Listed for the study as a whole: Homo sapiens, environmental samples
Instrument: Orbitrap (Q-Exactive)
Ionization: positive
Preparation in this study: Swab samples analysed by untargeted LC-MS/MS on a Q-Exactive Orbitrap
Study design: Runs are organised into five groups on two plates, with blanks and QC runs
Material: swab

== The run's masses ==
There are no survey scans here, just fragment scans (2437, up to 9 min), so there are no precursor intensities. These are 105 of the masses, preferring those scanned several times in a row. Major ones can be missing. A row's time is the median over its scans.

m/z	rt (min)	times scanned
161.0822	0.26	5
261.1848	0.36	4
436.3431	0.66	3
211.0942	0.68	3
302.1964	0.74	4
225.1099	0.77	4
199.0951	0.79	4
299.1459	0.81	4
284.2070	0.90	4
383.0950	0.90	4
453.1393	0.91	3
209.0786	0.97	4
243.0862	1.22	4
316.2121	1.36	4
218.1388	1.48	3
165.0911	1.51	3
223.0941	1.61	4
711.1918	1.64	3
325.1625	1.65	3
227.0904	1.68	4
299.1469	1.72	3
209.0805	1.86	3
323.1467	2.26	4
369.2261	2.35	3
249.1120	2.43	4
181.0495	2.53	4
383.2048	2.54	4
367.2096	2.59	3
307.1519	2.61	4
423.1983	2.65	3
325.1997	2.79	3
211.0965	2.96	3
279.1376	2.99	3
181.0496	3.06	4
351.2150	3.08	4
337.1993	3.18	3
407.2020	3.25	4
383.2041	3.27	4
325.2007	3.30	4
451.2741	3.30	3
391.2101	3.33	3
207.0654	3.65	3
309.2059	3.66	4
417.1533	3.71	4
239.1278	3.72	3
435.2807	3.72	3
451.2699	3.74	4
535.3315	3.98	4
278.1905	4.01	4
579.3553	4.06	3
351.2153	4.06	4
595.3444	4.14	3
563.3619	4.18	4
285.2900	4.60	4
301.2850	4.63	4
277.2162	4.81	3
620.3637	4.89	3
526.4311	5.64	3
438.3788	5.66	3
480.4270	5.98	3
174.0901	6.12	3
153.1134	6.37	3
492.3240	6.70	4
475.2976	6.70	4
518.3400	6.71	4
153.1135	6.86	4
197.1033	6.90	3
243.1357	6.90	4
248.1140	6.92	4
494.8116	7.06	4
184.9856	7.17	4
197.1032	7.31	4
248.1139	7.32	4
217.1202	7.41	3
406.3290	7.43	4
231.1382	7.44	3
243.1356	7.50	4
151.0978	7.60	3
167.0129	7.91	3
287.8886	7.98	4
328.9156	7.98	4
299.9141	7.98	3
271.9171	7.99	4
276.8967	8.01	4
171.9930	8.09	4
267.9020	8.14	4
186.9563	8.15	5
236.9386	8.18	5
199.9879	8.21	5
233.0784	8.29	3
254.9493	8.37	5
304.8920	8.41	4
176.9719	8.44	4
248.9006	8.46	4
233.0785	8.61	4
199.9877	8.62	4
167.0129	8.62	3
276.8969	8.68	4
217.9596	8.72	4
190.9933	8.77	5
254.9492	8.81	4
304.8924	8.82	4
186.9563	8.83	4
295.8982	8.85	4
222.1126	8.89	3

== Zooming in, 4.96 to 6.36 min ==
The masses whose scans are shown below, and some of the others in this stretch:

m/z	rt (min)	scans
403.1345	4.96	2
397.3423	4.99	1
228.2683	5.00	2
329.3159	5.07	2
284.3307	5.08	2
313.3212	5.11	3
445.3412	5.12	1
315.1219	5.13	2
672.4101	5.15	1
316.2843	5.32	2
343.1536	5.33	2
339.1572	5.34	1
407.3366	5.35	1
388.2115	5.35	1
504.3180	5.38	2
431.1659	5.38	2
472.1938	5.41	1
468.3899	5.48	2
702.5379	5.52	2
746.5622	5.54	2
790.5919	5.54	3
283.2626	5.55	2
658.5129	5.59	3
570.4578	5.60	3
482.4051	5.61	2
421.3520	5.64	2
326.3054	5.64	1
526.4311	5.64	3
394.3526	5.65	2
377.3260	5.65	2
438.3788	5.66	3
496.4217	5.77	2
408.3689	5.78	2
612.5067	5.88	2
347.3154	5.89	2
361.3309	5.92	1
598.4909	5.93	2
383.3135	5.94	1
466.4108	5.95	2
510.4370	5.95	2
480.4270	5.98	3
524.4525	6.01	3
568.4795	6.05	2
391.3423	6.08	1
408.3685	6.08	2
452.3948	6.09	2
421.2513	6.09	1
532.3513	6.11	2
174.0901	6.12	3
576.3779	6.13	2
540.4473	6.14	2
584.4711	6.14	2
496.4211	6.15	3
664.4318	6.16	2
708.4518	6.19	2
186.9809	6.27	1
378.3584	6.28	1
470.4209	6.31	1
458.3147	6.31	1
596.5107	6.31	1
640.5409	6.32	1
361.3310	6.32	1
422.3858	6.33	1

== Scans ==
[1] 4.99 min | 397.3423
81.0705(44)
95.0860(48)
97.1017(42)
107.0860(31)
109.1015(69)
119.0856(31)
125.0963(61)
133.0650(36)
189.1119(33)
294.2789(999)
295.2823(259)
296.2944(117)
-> [M]+ of C23H45N2O3; a weak lead is CCCCCCC=CCCCCCCCC(=O)NCCC[N+](C)(C)CC(=O)O or something close to it. Confidence 0.50.
Chance of each structure for C23H45N2O3 [M]+: 42% CCCCCCC=CCCCCCCCC(=O)NCCC[N+](C)(C)CC(=O)O; 58% other
Peaks: 81.0705 = C6H9+; 95.0860 = C7H11+; 97.1017 = C7H13+; 109.1015 = C8H13+; 125.0963 = C8H13O+; 294.2789 = C19H36NO+ (C4H9NO2 lost); 296.2944 = C19H38NO+ (C4H7NO2 lost)

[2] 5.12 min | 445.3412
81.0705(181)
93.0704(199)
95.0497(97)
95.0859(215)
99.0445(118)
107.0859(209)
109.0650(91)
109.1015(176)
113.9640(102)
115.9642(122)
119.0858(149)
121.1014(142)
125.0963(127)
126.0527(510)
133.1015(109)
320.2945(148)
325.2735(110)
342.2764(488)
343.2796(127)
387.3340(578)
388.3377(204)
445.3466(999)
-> Small ions: 133.1015 C10H13+, 125.0963 C8H13O+, 121.1014 C9H13+, 119.0858 C9H11+, 109.1015 C8H13+, 109.0650 C7H9O+, 107.0859 C8H11+, 99.0445 C5H7O2+, 95.0859 C7H11+, 95.0497 C6H7O+, 93.0704 C7H9+, 81.0705 C6H9+. No confident formula. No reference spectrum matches.

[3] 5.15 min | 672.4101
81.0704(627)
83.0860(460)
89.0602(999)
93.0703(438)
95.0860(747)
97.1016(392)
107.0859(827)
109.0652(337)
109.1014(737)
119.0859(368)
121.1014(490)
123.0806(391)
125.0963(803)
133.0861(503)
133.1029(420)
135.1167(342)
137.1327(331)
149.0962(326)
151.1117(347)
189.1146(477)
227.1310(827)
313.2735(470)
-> Formula candidates: C38H58NO9+, score 0.65. The first would be C38H57NO9 as [M+H]+. Under C38H58NO9+: fragments: 313.2735 C19H37O3+, 151.1117 C10H15O+, 149.0962 C10H13O+, 137.1327 C10H17+, 135.1167 C10H15+, 125.0963 C8H13O+, 123.0806 C8H11O+, 121.1014 C9H13+, 119.0859 C9H11+, 109.1014 C8H13+, 109.0652 C7H9O+, 107.0859 C8H11+, 97.1016 C7H13+, 95.0860 C7H11+, 93.0703 C7H9+, 83.0860 C6H11+, 81.0704 C6H9+. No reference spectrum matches.

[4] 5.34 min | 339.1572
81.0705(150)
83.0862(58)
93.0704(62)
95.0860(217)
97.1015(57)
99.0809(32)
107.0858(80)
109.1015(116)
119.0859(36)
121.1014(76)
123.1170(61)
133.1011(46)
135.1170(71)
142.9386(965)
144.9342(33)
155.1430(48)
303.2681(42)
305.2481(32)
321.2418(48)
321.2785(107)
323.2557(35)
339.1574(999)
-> Best ion formula, uncertain: C19H24NaO4+. This ion alone may not settle the call.

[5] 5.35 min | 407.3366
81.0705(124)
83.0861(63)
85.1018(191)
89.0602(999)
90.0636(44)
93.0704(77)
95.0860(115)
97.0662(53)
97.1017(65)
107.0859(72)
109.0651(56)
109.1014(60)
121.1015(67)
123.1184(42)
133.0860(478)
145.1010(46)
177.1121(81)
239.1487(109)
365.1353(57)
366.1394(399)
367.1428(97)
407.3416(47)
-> [M+H]+ of C22H46O6; a weak lead is Laureth-5, CCCCCCCCCCCCOCCOCCOCCOCCOCCO or something close to it. Confidence 0.55. Class: Organooxygen compounds.
Chance of each structure for C22H46O6 [M+H]+: 30% Laureth-5, CCCCCCCCCCCCOCCOCCOCCOCCOCCO; 70% other
Peaks: 81.0705 = C6H9+; 83.0861 = C6H11+; 85.1018 = C6H13+; 93.0704 = C7H9+; 95.0860 = C7H11+; 97.1017 = C7H13+; 107.0859 = C8H11+; 109.0651 = C7H9O+; 109.1014 = C8H13+; 121.1015 = C9H13+; 145.1010 = C11H13+; 239.1487 = C10H23O6+ (C12H24 lost); 407.3416 = precursor

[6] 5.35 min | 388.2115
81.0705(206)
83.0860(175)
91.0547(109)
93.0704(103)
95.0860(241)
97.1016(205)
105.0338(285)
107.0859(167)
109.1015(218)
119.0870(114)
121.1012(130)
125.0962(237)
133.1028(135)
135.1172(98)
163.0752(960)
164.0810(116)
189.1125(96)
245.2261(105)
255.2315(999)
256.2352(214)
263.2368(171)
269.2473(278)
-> Composition C22H30NO5+; not identified further. This scan alone may not settle the call. Confidence 0.96.
Peaks: 81.0705 = C6H9+; 83.0860 = C6H11+; 91.0547 = C7H7+; 93.0704 = C7H9+; 95.0860 = C7H11+; 97.1016 = C7H13+; 105.0338 = C7H5O+; 107.0859 = C8H11+; 109.1015 = C8H13+; 121.1012 = C9H13+; 125.0962 = C8H13O+; 135.1172 = C10H15+; 163.0752 = C10H11O2+; 189.1125 = C9H17O4+ (C13H13NO lost)

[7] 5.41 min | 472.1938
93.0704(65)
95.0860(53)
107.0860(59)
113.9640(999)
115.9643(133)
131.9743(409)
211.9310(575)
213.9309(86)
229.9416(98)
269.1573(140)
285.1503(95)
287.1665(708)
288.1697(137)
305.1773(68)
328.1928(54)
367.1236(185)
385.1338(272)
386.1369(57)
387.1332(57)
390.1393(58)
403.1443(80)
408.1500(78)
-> Small ions: 107.0860 C8H11+, 95.0860 C7H11+, 93.0704 C7H9+. No confident formula. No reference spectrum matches.

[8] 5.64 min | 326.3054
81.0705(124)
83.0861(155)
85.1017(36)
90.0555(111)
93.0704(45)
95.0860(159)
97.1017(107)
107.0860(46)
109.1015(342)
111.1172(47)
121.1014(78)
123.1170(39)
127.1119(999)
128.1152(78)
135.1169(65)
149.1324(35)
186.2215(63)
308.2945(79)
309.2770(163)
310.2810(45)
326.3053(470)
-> Composition C20H40NO2+; not identified further. Confidence 1.00.
Peaks: 81.0705 = C6H9+; 83.0861 = C6H11+; 90.0555 = C3H8NO2+; 93.0704 = C7H9+; 95.0860 = C7H11+; 97.1017 = C7H13+; 107.0860 = C8H11+; 109.1015 = C8H13+; 111.1172 = C8H15+; 121.1014 = C9H13+; 127.1119 = C8H15O+ (C12H25NO lost); 135.1169 = C10H15+; 186.2215 = C12H28N+ (C8H12O2 lost); 308.2945 = C20H38NO+ (H2O lost); 326.3053 = precursor

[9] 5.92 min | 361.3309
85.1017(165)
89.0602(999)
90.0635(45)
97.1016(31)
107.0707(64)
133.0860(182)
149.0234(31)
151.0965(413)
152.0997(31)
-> Likely 2-[2-(2-pentadecoxyethoxy)ethoxy]ethanol, CCCCCCCCCCCCCCCOCCOCCOCCO or a close isomer (C21H44O4, [M+H]+). Confidence 0.74. Class: Organooxygen compounds.
Peaks: 85.1017 = C6H13+; 107.0707 = C4H11O3+; 151.0965 = C6H15O4+

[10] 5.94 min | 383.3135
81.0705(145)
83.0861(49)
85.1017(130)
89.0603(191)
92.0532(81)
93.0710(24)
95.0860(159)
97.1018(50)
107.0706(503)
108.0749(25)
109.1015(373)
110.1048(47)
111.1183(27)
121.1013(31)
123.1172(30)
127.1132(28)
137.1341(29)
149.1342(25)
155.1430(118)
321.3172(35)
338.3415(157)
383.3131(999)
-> Appears at about the same time as scan 9, and the two masses fit one molecule, C21H44O4, as [M+H]+ there and [M+Na]+ here. From this scan alone: Small ions: 155.1430 C10H19O+, 123.1172 C9H15+, 121.1013 C9H13+, 109.1015 C8H13+, 107.0706 C4H11O3+, 97.1018 C7H13+, 95.0860 C7H11+, 89.0603 C4H9O2+, 85.1017 C6H13+, 83.0861 C6H11+, 81.0705 C6H9+. No confident formula. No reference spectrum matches.

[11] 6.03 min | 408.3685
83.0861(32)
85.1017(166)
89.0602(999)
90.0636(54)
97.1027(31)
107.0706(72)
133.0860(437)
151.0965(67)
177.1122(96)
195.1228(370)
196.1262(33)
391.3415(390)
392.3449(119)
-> [M+NH4]+ of C22H46O5; a weak lead is 2-[2-[2-(2-tetradecoxyethoxy)ethoxy]ethoxy]ethanol, CCCCCCCCCCCCCCOCCOCCOCCOCCO or something close to it. Confidence 0.69. Class: Organooxygen compounds.
Peaks: 85.1017 = C6H13+; 107.0706 = C4H11O3+; 151.0965 = C6H15O4+; 195.1228 = C8H19O5+; 391.3415 = C22H47O5+ (NH3 lost)

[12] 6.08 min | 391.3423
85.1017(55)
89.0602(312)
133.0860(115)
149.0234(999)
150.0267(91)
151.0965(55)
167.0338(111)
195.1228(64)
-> Appears at about the same time as scan 11, and together they fit one molecule, C22H46O5, as [M+NH4]+ there and [M+H]+ here. So this ion is probably C22H47O5+.

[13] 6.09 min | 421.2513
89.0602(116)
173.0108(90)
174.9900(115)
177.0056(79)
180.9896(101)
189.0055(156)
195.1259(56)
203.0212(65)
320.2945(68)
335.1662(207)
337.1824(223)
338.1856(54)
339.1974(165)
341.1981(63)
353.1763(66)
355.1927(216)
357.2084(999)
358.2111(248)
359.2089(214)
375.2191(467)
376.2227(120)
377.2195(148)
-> Small ions: 89.0602 C4H9O2+. No confident formula. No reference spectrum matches.

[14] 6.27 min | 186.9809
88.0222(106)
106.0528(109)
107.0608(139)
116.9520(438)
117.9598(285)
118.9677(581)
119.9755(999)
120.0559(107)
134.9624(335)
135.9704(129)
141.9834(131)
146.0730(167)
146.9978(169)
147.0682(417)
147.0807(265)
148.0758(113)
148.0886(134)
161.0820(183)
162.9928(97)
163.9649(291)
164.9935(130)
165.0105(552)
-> Likely inorganic or metal-containing ion. This scan alone may not settle the call. Confidence 0.78.

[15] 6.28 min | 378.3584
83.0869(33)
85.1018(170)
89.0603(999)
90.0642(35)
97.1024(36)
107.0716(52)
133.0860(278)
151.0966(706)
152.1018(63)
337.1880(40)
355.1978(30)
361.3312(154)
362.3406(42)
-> [M+NH4]+ of C21H44O4; a weak lead is 2-[2-(2-pentadecoxyethoxy)ethoxy]ethanol, CCCCCCCCCCCCCCCOCCOCCOCCO or something close to it. Confidence 0.66. Class: Organooxygen compounds.
Peaks: 85.1018 = C6H13+; 151.0966 = C6H15O4+; 361.3312 = C21H45O4+ (NH3 lost)

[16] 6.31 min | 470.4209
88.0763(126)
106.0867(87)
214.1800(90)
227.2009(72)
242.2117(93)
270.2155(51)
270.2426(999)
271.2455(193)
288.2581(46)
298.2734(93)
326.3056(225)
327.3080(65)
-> [M+H]+ of C28H55NO4; a weak lead is 2-[dodecanoyl(2-hydroxyethyl)amino]ethyl dodecanoate, CCCCCCCCCCCC(=O)OCCN(CCO)C(=O)CCCCCCCCCCC or something close to it. Confidence 0.64. Class: Fatty Acyls.
Peaks: 88.0763 = C4H10NO+; 106.0867 = C4H12NO2+; 214.1800 = C12H24NO2+; 227.2009 = C14H27O2+; 242.2117 = C14H28NO2+; 270.2426 = C16H32NO2+; 298.2734 = C18H36NO2+ (C10H20O2 lost); 326.3056 = C20H40NO2+ (C8H16O2 lost)

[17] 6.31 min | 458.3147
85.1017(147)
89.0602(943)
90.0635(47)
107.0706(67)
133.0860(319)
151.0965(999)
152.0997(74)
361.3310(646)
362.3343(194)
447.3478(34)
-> Likely 2-[2-(2-pentadecoxyethoxy)ethoxy]ethyl hydrogen sulfate, CCCCCCCCCCCCCCCOCCOCCOCCOS(=O)(=O)O or a close isomer (C21H44O7S, [M+NH4]+). Confidence 0.71. Class: Organic sulfuric acids and derivatives.
Peaks: 85.1017 = C6H13+; 89.0602 = C4H9O2+; 107.0706 = C4H11O3+; 133.0860 = C6H13O3+; 151.0965 = C6H15O4+; 361.3310 = C21H45O4+ (H3NO3S lost)

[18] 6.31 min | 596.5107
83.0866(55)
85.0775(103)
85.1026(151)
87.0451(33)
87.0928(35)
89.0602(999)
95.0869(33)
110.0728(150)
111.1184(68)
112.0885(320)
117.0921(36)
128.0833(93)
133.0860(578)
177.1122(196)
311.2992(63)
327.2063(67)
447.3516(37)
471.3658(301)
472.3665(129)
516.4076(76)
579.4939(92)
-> C32H70NO8+; most likely C32H66O8 as [M+NH4]+. No structure assigned. This scan alone may not settle the call. Confidence 0.73.
Chance of each structure for C32H66O8 [M+NH4]+: 20% CCCCCCCCCCCCCCOCC(C)OCC(C)OCC(C)OCC(C)OCCOCCOCCO; 6% CCCCCCCCCCCCCOCC(C)OCC(C)OCC(C)OCC(C)OCC(C)OCCOCCO; 4% CCCCCCCCCCCCCCCOCC(C)OCC(C)OCC(C)OCCOCCOCCOCCO; 70% other
Peaks: 83.0866 = C6H11+

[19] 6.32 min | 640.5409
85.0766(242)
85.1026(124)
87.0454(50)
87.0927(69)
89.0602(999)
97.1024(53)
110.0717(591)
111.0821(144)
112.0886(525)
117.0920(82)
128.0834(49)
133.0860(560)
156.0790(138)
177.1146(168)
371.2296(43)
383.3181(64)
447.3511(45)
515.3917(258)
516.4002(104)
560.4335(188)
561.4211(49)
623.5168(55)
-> Small ions: 133.0860 C6H13O3+, 110.0717 C5H8N3+, 89.0602 C4H9O2+, 85.0766 C4H9N2+. No confident formula. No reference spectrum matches.

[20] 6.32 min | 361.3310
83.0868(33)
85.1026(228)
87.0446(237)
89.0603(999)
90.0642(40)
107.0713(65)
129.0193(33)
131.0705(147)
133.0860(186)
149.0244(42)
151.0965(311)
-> Comes out with scan 15, and together they fit one molecule, C21H44O4, as [M+NH4]+ there and [M+H]+ here. [M+H]+ of C21H44O4; a weak lead is 2-[2-(2-pentadecoxyethoxy)ethoxy]ethanol, CCCCCCCCCCCCCCCOCCOCCOCCO or something close to it. Confidence 0.54. Class: Organooxygen compounds.
Peaks: 87.0446 = C4H7O2+; 107.0713 = C4H11O3+; 131.0705 = C6H11O3+; 151.0965 = C6H15O4+

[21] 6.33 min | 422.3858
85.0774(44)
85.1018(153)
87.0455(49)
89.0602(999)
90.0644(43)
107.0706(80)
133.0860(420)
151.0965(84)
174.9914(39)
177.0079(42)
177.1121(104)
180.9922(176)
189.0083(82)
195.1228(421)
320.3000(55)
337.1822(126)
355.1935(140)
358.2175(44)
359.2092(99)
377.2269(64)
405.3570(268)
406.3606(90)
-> [M+NH4]+ of C23H48O5; a weak lead is 2-[2-[2-(2-pentadecoxyethoxy)ethoxy]ethoxy]ethanol, CCCCCCCCCCCCCCCOCCOCCOCCOCCO or something close to it. Confidence 0.51. Class: Organooxygen compounds.
Peaks: 85.1018 = C6H13+; 107.0706 = C4H11O3+; 151.0965 = C6H15O4+; 195.1228 = C8H19O5+; 405.3570 = C23H49O5+ (NH3 lost)

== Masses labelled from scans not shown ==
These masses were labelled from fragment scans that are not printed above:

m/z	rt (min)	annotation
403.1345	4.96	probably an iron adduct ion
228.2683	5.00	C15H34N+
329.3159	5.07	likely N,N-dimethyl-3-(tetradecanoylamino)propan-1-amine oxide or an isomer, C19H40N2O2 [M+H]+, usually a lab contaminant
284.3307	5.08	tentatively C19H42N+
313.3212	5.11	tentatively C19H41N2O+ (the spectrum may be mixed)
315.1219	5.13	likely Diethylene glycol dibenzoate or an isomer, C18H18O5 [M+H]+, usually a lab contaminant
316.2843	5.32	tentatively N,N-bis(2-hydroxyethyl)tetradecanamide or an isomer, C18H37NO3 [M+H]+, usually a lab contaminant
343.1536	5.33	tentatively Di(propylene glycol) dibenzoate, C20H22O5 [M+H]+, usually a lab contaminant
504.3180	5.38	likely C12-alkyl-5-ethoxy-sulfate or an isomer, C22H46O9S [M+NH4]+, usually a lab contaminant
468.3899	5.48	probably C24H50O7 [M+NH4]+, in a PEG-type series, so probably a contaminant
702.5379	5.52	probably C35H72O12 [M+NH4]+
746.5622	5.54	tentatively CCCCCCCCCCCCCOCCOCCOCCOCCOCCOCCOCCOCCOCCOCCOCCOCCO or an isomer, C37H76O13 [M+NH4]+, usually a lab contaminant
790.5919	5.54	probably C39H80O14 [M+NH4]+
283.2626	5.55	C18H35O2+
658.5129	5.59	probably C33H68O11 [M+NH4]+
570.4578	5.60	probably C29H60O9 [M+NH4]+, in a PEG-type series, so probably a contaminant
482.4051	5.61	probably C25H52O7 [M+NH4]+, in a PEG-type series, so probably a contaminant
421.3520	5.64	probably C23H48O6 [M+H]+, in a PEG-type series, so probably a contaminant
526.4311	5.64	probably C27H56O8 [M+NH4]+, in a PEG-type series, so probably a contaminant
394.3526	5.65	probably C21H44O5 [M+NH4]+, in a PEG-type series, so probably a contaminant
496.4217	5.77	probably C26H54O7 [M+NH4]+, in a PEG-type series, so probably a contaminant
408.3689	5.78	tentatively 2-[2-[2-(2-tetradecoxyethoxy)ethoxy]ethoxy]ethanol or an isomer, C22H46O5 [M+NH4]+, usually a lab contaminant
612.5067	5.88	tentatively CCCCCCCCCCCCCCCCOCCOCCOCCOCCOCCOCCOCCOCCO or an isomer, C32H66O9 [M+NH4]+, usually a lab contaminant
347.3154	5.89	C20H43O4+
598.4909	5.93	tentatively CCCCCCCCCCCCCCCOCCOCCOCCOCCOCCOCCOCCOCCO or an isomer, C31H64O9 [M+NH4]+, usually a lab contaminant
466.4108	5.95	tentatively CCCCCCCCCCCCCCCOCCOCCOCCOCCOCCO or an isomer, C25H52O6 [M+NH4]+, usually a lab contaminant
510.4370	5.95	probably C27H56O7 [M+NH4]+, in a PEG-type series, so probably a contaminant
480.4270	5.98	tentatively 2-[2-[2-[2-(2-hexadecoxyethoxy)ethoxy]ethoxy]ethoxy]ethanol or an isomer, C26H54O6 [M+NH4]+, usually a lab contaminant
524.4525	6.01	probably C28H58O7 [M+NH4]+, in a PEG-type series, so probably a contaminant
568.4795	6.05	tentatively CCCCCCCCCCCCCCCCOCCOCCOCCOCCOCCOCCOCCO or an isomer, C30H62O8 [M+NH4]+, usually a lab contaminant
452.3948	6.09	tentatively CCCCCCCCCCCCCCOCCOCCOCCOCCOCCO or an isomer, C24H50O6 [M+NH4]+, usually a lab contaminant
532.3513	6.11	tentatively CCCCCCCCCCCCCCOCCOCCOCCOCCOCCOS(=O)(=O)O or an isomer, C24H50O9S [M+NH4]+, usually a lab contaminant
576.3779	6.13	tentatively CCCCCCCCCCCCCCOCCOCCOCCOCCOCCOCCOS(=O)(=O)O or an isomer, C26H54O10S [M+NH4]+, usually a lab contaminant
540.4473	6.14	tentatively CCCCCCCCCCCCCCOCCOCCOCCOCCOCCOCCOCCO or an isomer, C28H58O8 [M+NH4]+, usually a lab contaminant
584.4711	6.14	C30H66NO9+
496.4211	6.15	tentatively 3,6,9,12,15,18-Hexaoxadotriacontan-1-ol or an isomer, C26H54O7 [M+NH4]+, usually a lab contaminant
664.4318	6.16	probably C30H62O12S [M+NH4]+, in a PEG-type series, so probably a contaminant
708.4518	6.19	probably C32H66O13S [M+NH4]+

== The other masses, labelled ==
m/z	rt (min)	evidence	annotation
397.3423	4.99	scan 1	tentatively CCCCCCC=CCCCCCCCC(=O)NCCC[N+](C)(C)CC(=O)O or an isomer, C23H45N2O3 [M]+, usually a lab contaminant
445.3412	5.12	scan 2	not assigned
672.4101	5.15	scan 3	not assigned
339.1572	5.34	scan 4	tentatively C19H24NaO4+
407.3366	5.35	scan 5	tentatively Laureth-5 or an isomer, C22H46O6 [M+H]+, usually a lab contaminant
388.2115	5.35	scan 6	probably C22H30NO5+
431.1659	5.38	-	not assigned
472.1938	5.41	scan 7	not assigned
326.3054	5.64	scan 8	C20H40NO2+
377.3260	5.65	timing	probably [M+H]+ of the molecule that gives 394.3526 (C21H44O5), in a PEG-type series, so probably a contaminant
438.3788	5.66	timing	probably [M+NH4]+ of the molecule that gives 421.3520 (C23H48O6), in a PEG-type series, so probably a contaminant
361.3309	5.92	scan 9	likely 2-[2-(2-pentadecoxyethoxy)ethoxy]ethanol or an isomer, C21H44O4 [M+H]+, usually a lab contaminant
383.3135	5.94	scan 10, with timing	probably [M+Na]+ of the molecule that gives 361.3309 (likely 2-[2-(2-pentadecoxyethoxy)ethoxy]ethanol or an isomer), usually a lab contaminant
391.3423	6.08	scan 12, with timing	probably [M+H]+ of the molecule that gives 408.3685 (C22H46O5), usually a lab contaminant
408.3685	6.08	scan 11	tentatively 2-[2-[2-(2-tetradecoxyethoxy)ethoxy]ethoxy]ethanol or an isomer, C22H46O5 [M+NH4]+, usually a lab contaminant
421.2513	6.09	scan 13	not assigned
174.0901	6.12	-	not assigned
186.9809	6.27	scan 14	probably an inorganic or metal-containing ion
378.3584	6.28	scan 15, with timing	probably [M+NH4]+ of the molecule that gives 361.3310 (tentatively 2-[2-(2-pentadecoxyethoxy)ethoxy]ethanol or an isomer), usually a lab contaminant
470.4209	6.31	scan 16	tentatively 2-[dodecanoyl(2-hydroxyethyl)amino]ethyl dodecanoate or an isomer, C28H55NO4 [M+H]+, usually a lab contaminant
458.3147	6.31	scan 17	likely 2-[2-(2-pentadecoxyethoxy)ethoxy]ethyl hydrogen sulfate or an isomer, C21H44O7S [M+NH4]+, usually a lab contaminant
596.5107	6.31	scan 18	probably C32H66O8 [M+NH4]+
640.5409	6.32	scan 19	not assigned
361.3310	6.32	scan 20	tentatively 2-[2-(2-pentadecoxyethoxy)ethoxy]ethanol or an isomer, C21H44O4 [M+H]+, usually a lab contaminant
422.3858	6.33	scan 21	tentatively 2-[2-[2-(2-pentadecoxyethoxy)ethoxy]ethoxy]ethanol or an isomer, C23H48O5 [M+NH4]+, usually a lab contaminant

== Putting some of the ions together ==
- At 5.64 min, 2 masses probably come from one molecule, C23H48O6, in a PEG-type series, so probably a contaminant: 421.3520 [M+H]+ and 438.3788 [M+NH4]+.
- At 5.65 min, 2 masses probably come from one molecule, C21H44O5, in a PEG-type series, so probably a contaminant: 394.3526 [M+NH4]+ and 377.3260 [M+H]+.
- At 5.92 min, 2 masses probably come from one molecule, likely 2-[2-(2-pentadecoxyethoxy)ethoxy]ethanol or an isomer (C21H44O4), usually a lab contaminant: 361.3309 [M+H]+ and 383.3135 [M+Na]+.
- At 6.08 min, 2 masses probably come from one molecule, tentatively 2-[2-[2-(2-tetradecoxyethoxy)ethoxy]ethoxy]ethanol or an isomer (C22H46O5), usually a lab contaminant: 408.3685 [M+NH4]+ and 391.3423 [M+H]+.
- At 6.32 min, 2 masses probably come from one molecule, tentatively 2-[2-(2-pentadecoxyethoxy)ethoxy]ethanol or an isomer (C21H44O4), usually a lab contaminant: 361.3310 [M+H]+ and 378.3584 [M+NH4]+.